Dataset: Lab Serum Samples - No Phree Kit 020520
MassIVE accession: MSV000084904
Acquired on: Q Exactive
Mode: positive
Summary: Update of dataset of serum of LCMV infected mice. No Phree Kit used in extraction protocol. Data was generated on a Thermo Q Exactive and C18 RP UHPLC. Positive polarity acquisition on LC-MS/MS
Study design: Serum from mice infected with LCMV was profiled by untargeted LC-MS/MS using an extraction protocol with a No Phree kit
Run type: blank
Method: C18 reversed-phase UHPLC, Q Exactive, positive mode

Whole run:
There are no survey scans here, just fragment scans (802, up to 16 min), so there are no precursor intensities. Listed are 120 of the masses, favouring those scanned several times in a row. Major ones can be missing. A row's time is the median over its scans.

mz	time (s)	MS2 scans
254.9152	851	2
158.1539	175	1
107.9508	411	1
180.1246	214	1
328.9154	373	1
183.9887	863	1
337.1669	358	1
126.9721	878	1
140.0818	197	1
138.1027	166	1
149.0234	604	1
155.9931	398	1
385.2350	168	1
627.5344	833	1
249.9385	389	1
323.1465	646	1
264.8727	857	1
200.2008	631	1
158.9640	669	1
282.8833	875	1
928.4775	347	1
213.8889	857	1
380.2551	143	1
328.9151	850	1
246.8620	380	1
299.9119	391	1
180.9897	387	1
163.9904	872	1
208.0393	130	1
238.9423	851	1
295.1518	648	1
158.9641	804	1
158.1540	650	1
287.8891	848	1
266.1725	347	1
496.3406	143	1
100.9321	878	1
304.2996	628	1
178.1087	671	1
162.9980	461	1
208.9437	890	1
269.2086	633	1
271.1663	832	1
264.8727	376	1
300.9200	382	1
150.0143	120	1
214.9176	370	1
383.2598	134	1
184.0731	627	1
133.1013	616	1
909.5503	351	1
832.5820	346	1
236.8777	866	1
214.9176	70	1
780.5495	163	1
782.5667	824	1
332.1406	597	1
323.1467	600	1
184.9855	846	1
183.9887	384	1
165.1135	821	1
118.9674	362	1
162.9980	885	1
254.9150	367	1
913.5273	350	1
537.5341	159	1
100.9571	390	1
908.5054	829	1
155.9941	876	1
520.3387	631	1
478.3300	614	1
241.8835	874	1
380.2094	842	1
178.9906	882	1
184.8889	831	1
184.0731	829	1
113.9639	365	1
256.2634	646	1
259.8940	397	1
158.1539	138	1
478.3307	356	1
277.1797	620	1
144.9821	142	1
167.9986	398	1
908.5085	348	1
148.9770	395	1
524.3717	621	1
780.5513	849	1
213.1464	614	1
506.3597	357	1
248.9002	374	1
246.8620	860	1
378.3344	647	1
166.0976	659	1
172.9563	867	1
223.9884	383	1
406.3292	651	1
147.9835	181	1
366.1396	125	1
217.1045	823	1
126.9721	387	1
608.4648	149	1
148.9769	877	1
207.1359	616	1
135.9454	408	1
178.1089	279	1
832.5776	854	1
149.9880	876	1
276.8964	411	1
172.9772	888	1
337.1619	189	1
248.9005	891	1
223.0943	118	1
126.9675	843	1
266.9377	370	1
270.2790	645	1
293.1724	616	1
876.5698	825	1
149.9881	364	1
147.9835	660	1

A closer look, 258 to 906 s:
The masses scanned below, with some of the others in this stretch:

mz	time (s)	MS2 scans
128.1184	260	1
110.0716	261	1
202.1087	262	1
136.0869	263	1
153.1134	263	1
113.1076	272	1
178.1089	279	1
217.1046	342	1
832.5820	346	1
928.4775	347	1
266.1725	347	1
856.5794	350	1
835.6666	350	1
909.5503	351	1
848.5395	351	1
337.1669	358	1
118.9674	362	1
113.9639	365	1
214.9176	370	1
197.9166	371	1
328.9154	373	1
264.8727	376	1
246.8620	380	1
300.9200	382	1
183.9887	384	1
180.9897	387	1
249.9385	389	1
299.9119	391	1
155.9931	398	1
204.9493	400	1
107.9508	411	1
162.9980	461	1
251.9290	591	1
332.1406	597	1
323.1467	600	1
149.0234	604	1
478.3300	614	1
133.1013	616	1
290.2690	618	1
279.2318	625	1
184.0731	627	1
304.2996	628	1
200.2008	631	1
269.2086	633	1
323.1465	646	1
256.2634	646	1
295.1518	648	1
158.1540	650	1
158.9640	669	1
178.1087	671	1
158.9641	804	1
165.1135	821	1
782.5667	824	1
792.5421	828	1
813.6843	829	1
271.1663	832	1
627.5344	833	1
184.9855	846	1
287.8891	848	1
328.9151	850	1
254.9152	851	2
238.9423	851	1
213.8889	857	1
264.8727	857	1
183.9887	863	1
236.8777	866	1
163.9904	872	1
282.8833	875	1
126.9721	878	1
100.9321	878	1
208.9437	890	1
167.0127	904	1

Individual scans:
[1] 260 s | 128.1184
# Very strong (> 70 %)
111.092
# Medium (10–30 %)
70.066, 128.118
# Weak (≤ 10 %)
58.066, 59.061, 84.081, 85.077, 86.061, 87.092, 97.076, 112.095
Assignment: Ion formula C6H14N3+; adduct and structure open. Estimated probability 1.00.
Annotated peaks:
  m/z 70.066 C4H8N+
  m/z 111.092 C6H11N2+
  m/z 128.118 C6H14N3+ (precursor)
Possible structures for C6H13N3 [M+H]+ (probability):
  0.06 (2-methyl-1,4,5,6-tetrahydropyrimidin-6-yl)methanamine, CC1=NCCC(CN)N1
  0.06 3-(3-aminopropylamino)propanenitrile, N#CCCNCCCN
  0.88 none of these

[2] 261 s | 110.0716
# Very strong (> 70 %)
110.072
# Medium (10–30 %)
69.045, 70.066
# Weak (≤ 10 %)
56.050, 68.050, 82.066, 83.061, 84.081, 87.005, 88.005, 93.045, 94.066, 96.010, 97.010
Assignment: Ion formula C5H8N3+; adduct and structure open. Estimated probability 1.00.
Annotated peaks:
  m/z 56.050 C3H6N+
  m/z 68.050 C4H6N+
  m/z 69.045 C3H5N2+
  m/z 70.066 C4H8N+
  m/z 83.061 C4H7N2+
  m/z 93.045 C5H5N2+
  m/z 110.072 C5H8N3+ (precursor)

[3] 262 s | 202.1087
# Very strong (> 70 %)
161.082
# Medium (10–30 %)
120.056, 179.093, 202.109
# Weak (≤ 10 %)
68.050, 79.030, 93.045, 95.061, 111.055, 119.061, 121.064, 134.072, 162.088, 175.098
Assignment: Ion formula C10H12N5+; adduct and structure open. Estimated probability 1.00.
Annotated peaks:
  m/z 93.045 C5H5N2+
  m/z 120.056 C6H6N3+
  m/z 134.072 C7H8N3+
  m/z 161.082 C8H9N4+
  m/z 175.098 C9H11N4+
  m/z 202.109 C10H12N5+ (precursor)

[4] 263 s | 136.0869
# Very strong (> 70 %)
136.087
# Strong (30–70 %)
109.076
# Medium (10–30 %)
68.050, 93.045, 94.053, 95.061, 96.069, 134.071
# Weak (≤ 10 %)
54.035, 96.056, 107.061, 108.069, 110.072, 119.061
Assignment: Ion formula C7H10N3+; adduct and structure open. Estimated probability 0.94.
Annotated peaks:
  m/z 54.035 C3H4N+
  m/z 68.050 C4H6N+
  m/z 93.045 C5H5N2+
  m/z 94.053 C5H6N2+•
  m/z 95.061 C5H7N2+
  m/z 96.056 C4H6N3+
  m/z 107.061 C6H7N2+
  m/z 109.076 C6H9N2+
  m/z 110.072 C5H8N3+
  m/z 119.061 C7H7N2+
  m/z 136.087 C7H10N3+ (precursor)

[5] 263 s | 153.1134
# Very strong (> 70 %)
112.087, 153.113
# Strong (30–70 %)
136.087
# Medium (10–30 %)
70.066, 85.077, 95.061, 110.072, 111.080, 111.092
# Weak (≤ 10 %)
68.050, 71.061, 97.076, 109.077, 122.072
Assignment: Ion formula C7H13N4+; adduct and structure open. Estimated probability 1.00.
Annotated peaks:
  m/z 68.050 C4H6N+
  m/z 70.066 C4H8N+
  m/z 71.061 C3H7N2+
  m/z 85.077 C4H9N2+
  m/z 95.061 C5H7N2+
  m/z 97.076 C5H9N2+
  m/z 109.077 C6H9N2+
  m/z 110.072 C5H8N3+
  m/z 111.092 C6H11N2+
  m/z 112.087 C5H10N3+
  m/z 122.072 C6H8N3+
  m/z 136.087 C7H10N3+
  m/z 153.113 C7H13N4+ (precursor)

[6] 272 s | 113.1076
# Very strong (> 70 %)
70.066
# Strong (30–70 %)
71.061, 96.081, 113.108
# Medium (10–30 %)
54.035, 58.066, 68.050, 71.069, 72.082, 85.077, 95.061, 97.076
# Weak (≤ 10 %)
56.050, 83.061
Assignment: Ion C6H13N2+, likely [M+H]+ of C6H12N2; structure open. Estimated probability 0.94.
Annotated peaks:
  m/z 54.035 C3H4N+
  m/z 56.050 C3H6N+
  m/z 58.066 C3H8N+
  m/z 68.050 C4H6N+
  m/z 70.066 C4H8N+
  m/z 71.061 C3H7N2+
  m/z 72.082 C4H10N+
  m/z 83.061 C4H7N2+
  m/z 85.077 C4H9N2+
  m/z 96.081 C6H10N+
  m/z 97.076 C5H9N2+
  m/z 113.108 C6H13N2+ (precursor)

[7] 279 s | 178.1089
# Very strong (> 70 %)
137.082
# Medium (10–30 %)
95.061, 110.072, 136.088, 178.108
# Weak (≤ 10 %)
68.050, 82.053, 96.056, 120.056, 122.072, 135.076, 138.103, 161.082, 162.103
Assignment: Ion formula C8H12N5+; adduct and structure open. Estimated probability 1.00.
Annotated peaks:
  m/z 68.050 C4H6N+
  m/z 95.061 C5H7N2+
  m/z 96.056 C4H6N3+
  m/z 110.072 C5H8N3+
  m/z 120.056 C6H6N3+
  m/z 122.072 C6H8N3+
  m/z 136.088 C7H10N3+
  m/z 137.082 C6H9N4+
  m/z 138.103 C7H12N3+
  m/z 161.082 C8H9N4+
  m/z 178.108 C8H12N5+ (precursor)

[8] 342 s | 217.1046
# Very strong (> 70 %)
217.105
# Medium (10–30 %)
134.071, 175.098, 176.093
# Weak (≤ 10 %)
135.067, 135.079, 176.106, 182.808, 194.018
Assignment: Low-mass fragments fit 135.067 C6H7N4+, 134.071 C7H8N3+.

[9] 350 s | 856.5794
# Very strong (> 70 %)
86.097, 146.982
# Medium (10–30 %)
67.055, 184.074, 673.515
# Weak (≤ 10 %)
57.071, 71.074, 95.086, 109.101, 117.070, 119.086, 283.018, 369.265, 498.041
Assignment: Lipid PC 40:6 (C48H84NO8P, [M+Na]+); chains and positions are not fixed. Estimated probability 0.90.
Annotated peaks:
  m/z 57.071 C4H9+
  m/z 67.055 C5H7+
  m/z 86.097 C5H12N+
  m/z 95.086 C7H11+
  m/z 109.101 C8H13+
  m/z 117.070 C9H9+
  m/z 119.086 C9H11+
  m/z 146.982 C2H5NaO4P+
  m/z 283.018 C15H8O4P+

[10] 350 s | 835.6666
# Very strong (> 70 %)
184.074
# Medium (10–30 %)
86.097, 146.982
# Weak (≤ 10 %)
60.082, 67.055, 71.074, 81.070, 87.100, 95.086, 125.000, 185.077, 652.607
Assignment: Tentative composition C47H93N2NaO6P+. Estimated probability 0.60.
Annotated peaks:
  m/z 86.097 C5H12N+
  m/z 146.982 C2H5NaO4P+
  m/z 652.607 C44H78NO2+

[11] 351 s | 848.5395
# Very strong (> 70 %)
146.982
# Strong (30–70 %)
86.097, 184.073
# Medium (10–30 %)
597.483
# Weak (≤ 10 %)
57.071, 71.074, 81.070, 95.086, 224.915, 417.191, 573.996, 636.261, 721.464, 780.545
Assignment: Low-mass fragments fit 95.086 C7H11+, 86.097 C5H12N+, 81.070 C6H9+.

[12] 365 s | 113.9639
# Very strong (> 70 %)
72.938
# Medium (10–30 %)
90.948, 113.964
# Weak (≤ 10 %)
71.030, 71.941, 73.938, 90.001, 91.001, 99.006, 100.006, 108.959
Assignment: Probably not a sample metabolite as such: iron adduct ion, FeC2H4NO+. Estimated probability 0.97.

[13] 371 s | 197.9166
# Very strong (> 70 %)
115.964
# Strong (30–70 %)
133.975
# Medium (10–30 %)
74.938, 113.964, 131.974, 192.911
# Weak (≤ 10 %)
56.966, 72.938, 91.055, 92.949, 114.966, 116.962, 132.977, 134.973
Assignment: Reads as inorganic or metal-containing ion. Estimated probability 0.80.

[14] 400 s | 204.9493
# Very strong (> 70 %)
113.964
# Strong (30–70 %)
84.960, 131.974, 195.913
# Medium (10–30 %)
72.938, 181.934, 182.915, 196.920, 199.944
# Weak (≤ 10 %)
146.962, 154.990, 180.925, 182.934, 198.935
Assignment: Reads as inorganic or metal-containing ion. Estimated probability 0.80.

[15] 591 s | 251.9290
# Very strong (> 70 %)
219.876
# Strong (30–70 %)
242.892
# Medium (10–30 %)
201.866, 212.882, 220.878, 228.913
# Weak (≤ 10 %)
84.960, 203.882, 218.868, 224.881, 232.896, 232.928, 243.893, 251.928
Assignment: Reads as inorganic or metal-containing ion. Estimated probability 0.80.

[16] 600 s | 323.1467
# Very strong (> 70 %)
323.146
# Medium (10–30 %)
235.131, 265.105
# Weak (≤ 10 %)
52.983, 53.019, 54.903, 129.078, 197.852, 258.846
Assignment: Tentative composition C15H24NaO6+. Estimated probability 0.72.
Annotated peaks:
  m/z 235.131 C12H20NaO3+
  m/z 265.105 C12H18NaO5+
  m/z 323.146 C15H24NaO6+ (precursor)

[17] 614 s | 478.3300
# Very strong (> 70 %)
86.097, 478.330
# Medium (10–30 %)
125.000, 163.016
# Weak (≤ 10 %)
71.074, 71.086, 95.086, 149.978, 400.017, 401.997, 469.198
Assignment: Ion formula C24H49NO6P+; adduct and structure open. Estimated probability 1.00. Likely class: Glycerophospholipids.
Annotated peaks:
  m/z 71.086 C5H11+
  m/z 86.097 C5H12N+
  m/z 95.086 C7H11+
  m/z 125.000 C2H6O4P+
  m/z 163.016 C5H8O4P+
  m/z 478.330 C24H49NO6P+ (precursor)

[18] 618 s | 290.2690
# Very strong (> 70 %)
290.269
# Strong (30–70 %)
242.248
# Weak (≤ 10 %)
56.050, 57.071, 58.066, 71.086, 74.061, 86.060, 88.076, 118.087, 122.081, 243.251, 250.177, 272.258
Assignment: Ion formula C16H36NO3+; adduct and structure open. Estimated probability 0.99. Likely class: Organonitrogen compounds.
Annotated peaks:
  m/z 56.050 C3H6N+
  m/z 57.071 C4H9+
  m/z 58.066 C3H8N+
  m/z 71.086 C5H11+
  m/z 74.061 C3H8NO+
  m/z 86.060 C4H8NO+
  m/z 88.076 C4H10NO+
  m/z 118.087 C5H12NO2+
  m/z 122.081 C4H12NO3+
  m/z 242.248 C15H32NO+
  m/z 272.258 C16H34NO2+
  m/z 290.269 C16H36NO3+ (precursor)

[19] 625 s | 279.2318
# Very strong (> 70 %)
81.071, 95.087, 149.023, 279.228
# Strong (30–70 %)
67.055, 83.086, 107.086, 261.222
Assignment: Ion C18H31O2+, likely [M+H]+ of C18H30O2; structure open. Estimated probability 0.95.
Annotated peaks:
  m/z 67.055 C5H7+
  m/z 81.071 C6H9+
  m/z 83.086 C6H11+
  m/z 95.087 C7H11+
  m/z 107.086 C8H11+
  m/z 261.222 C18H29O+

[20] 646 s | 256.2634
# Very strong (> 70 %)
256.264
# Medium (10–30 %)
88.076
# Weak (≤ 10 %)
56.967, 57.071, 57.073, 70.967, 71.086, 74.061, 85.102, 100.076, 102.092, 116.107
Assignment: Level 2: Palmitamide | C16H33NO | [M+H]+ | CCCCCCCCCCCCCCCC(N)=O The spectrum does not place double bonds or branches. Compound class: Fatty Acyls.
Annotated peaks:
  m/z 57.071 C4H9+
  m/z 71.086 C5H11+
  m/z 74.061 C3H8NO+
  m/z 85.102 C6H13+
  m/z 88.076 C4H10NO+
  m/z 100.076 C5H10NO+
  m/z 102.092 C5H12NO+
  m/z 116.107 C6H14NO+
  m/z 256.264 C16H34NO+ (precursor)

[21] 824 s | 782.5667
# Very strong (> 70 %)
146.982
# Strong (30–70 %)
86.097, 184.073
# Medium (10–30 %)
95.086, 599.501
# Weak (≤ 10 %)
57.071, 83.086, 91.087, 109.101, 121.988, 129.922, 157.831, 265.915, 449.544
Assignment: Ion C42H82NNaO8P+, likely [M+Na]+ of C42H82NO8P; structure open. Estimated probability 0.71. Likely class: Glycerophospholipids.
Annotated peaks:
  m/z 57.071 C4H9+
  m/z 83.086 C6H11+
  m/z 86.097 C5H12N+
  m/z 95.086 C7H11+
  m/z 109.101 C8H13+
  m/z 146.982 C2H5NaO4P+
  m/z 599.501 C37H68NaO4+

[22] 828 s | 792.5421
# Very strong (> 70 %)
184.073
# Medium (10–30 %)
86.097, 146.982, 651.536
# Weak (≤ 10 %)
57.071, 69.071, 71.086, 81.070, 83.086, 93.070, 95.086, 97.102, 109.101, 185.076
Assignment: Low-mass fragments fit 97.102 C7H13+, 95.086 C7H11+, 93.070 C7H9+, 86.097 C5H12N+, 83.086 C6H11+, 81.070 C6H9+, 71.086 C5H11+, 69.071 C5H9+, 57.071 C4H9+.

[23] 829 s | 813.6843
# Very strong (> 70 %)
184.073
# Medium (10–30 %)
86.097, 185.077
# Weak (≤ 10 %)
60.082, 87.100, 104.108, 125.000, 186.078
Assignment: Level 3: SM 42:2;O2 | C47H93N2O6P | [M+H]+. Sum composition; the individual chains are not resolved.
Annotated peaks:
  m/z 86.097 C5H12N+
  m/z 125.000 C2H6O4P+
  m/z 184.073 C5H15NO4P+

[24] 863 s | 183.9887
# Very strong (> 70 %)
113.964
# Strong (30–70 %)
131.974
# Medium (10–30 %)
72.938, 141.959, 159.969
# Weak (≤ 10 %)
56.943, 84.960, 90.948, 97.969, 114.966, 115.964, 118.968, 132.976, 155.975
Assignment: Reads as inorganic or metal-containing ion. Estimated probability 0.80.

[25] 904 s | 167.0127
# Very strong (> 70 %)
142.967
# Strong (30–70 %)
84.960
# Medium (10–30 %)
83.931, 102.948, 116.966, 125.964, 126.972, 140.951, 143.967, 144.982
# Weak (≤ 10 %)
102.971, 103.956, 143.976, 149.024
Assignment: Reads as inorganic or metal-containing ion. A better scan would help confirm this. Estimated probability 0.78.

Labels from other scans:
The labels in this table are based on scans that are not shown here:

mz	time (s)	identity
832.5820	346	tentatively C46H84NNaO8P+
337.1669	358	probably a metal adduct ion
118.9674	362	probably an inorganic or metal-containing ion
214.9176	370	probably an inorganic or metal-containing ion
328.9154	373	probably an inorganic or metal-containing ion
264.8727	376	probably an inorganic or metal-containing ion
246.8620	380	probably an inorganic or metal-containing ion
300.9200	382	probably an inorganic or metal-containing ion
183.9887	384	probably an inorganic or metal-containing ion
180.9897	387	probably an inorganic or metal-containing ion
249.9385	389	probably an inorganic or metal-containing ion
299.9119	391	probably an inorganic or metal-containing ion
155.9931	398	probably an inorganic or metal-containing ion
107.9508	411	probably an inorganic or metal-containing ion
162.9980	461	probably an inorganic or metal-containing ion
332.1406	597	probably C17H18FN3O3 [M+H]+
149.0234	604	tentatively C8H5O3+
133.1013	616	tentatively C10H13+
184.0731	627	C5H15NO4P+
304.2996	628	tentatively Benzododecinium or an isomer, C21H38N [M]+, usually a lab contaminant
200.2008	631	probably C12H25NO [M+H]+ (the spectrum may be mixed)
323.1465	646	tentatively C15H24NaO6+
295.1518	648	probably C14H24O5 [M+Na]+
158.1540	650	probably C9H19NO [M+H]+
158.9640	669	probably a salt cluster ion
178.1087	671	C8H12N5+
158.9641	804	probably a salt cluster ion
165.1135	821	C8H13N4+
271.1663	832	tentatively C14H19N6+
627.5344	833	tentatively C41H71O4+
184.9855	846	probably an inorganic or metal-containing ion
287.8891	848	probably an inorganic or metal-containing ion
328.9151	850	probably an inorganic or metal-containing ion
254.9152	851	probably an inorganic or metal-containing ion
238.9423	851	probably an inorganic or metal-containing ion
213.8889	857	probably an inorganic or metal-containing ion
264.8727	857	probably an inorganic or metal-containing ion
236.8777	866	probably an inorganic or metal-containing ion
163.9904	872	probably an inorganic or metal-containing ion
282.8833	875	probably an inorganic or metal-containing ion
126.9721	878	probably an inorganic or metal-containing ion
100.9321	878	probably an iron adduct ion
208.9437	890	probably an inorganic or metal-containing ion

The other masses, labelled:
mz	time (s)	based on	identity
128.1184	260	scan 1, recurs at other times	C6H14N3+ (perhaps background, or a peak's tail)
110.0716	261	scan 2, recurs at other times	C5H8N3+ (perhaps background, or a peak's tail)
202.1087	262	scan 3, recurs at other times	C10H12N5+ (perhaps background, or a peak's tail)
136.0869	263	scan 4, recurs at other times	C7H10N3+ (perhaps background, or a peak's tail)
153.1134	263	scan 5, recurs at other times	C7H13N4+ (perhaps background, or a peak's tail)
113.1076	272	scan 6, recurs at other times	probably C6H12N2 [M+H]+ (perhaps background, or a peak's tail)
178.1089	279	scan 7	C8H12N5+
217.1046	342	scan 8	unlabelled
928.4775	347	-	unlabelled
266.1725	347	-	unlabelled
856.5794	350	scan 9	PC 40:6, C48H84NO8P [M+Na]+
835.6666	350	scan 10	tentatively C47H93N2NaO6P+
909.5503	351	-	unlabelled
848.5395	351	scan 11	unlabelled
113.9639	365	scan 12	probably an iron adduct ion
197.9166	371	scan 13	probably an inorganic or metal-containing ion
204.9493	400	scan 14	probably an inorganic or metal-containing ion
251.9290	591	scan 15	probably an inorganic or metal-containing ion
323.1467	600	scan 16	tentatively C15H24NaO6+
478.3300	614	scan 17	C24H49NO6P+
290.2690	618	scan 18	C16H36NO3+
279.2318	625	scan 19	probably C18H30O2 [M+H]+
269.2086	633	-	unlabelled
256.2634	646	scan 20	putatively Palmitamide or an isomer, C16H33NO [M+H]+, usually a lab contaminant
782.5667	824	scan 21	probably C42H82NO8P [M+Na]+
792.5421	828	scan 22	unlabelled
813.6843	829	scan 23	SM 42:2;O2, C47H93N2O6P [M+H]+
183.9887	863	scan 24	probably an inorganic or metal-containing ion
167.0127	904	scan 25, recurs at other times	probably an inorganic or metal-containing ion (perhaps background, or a peak's tail)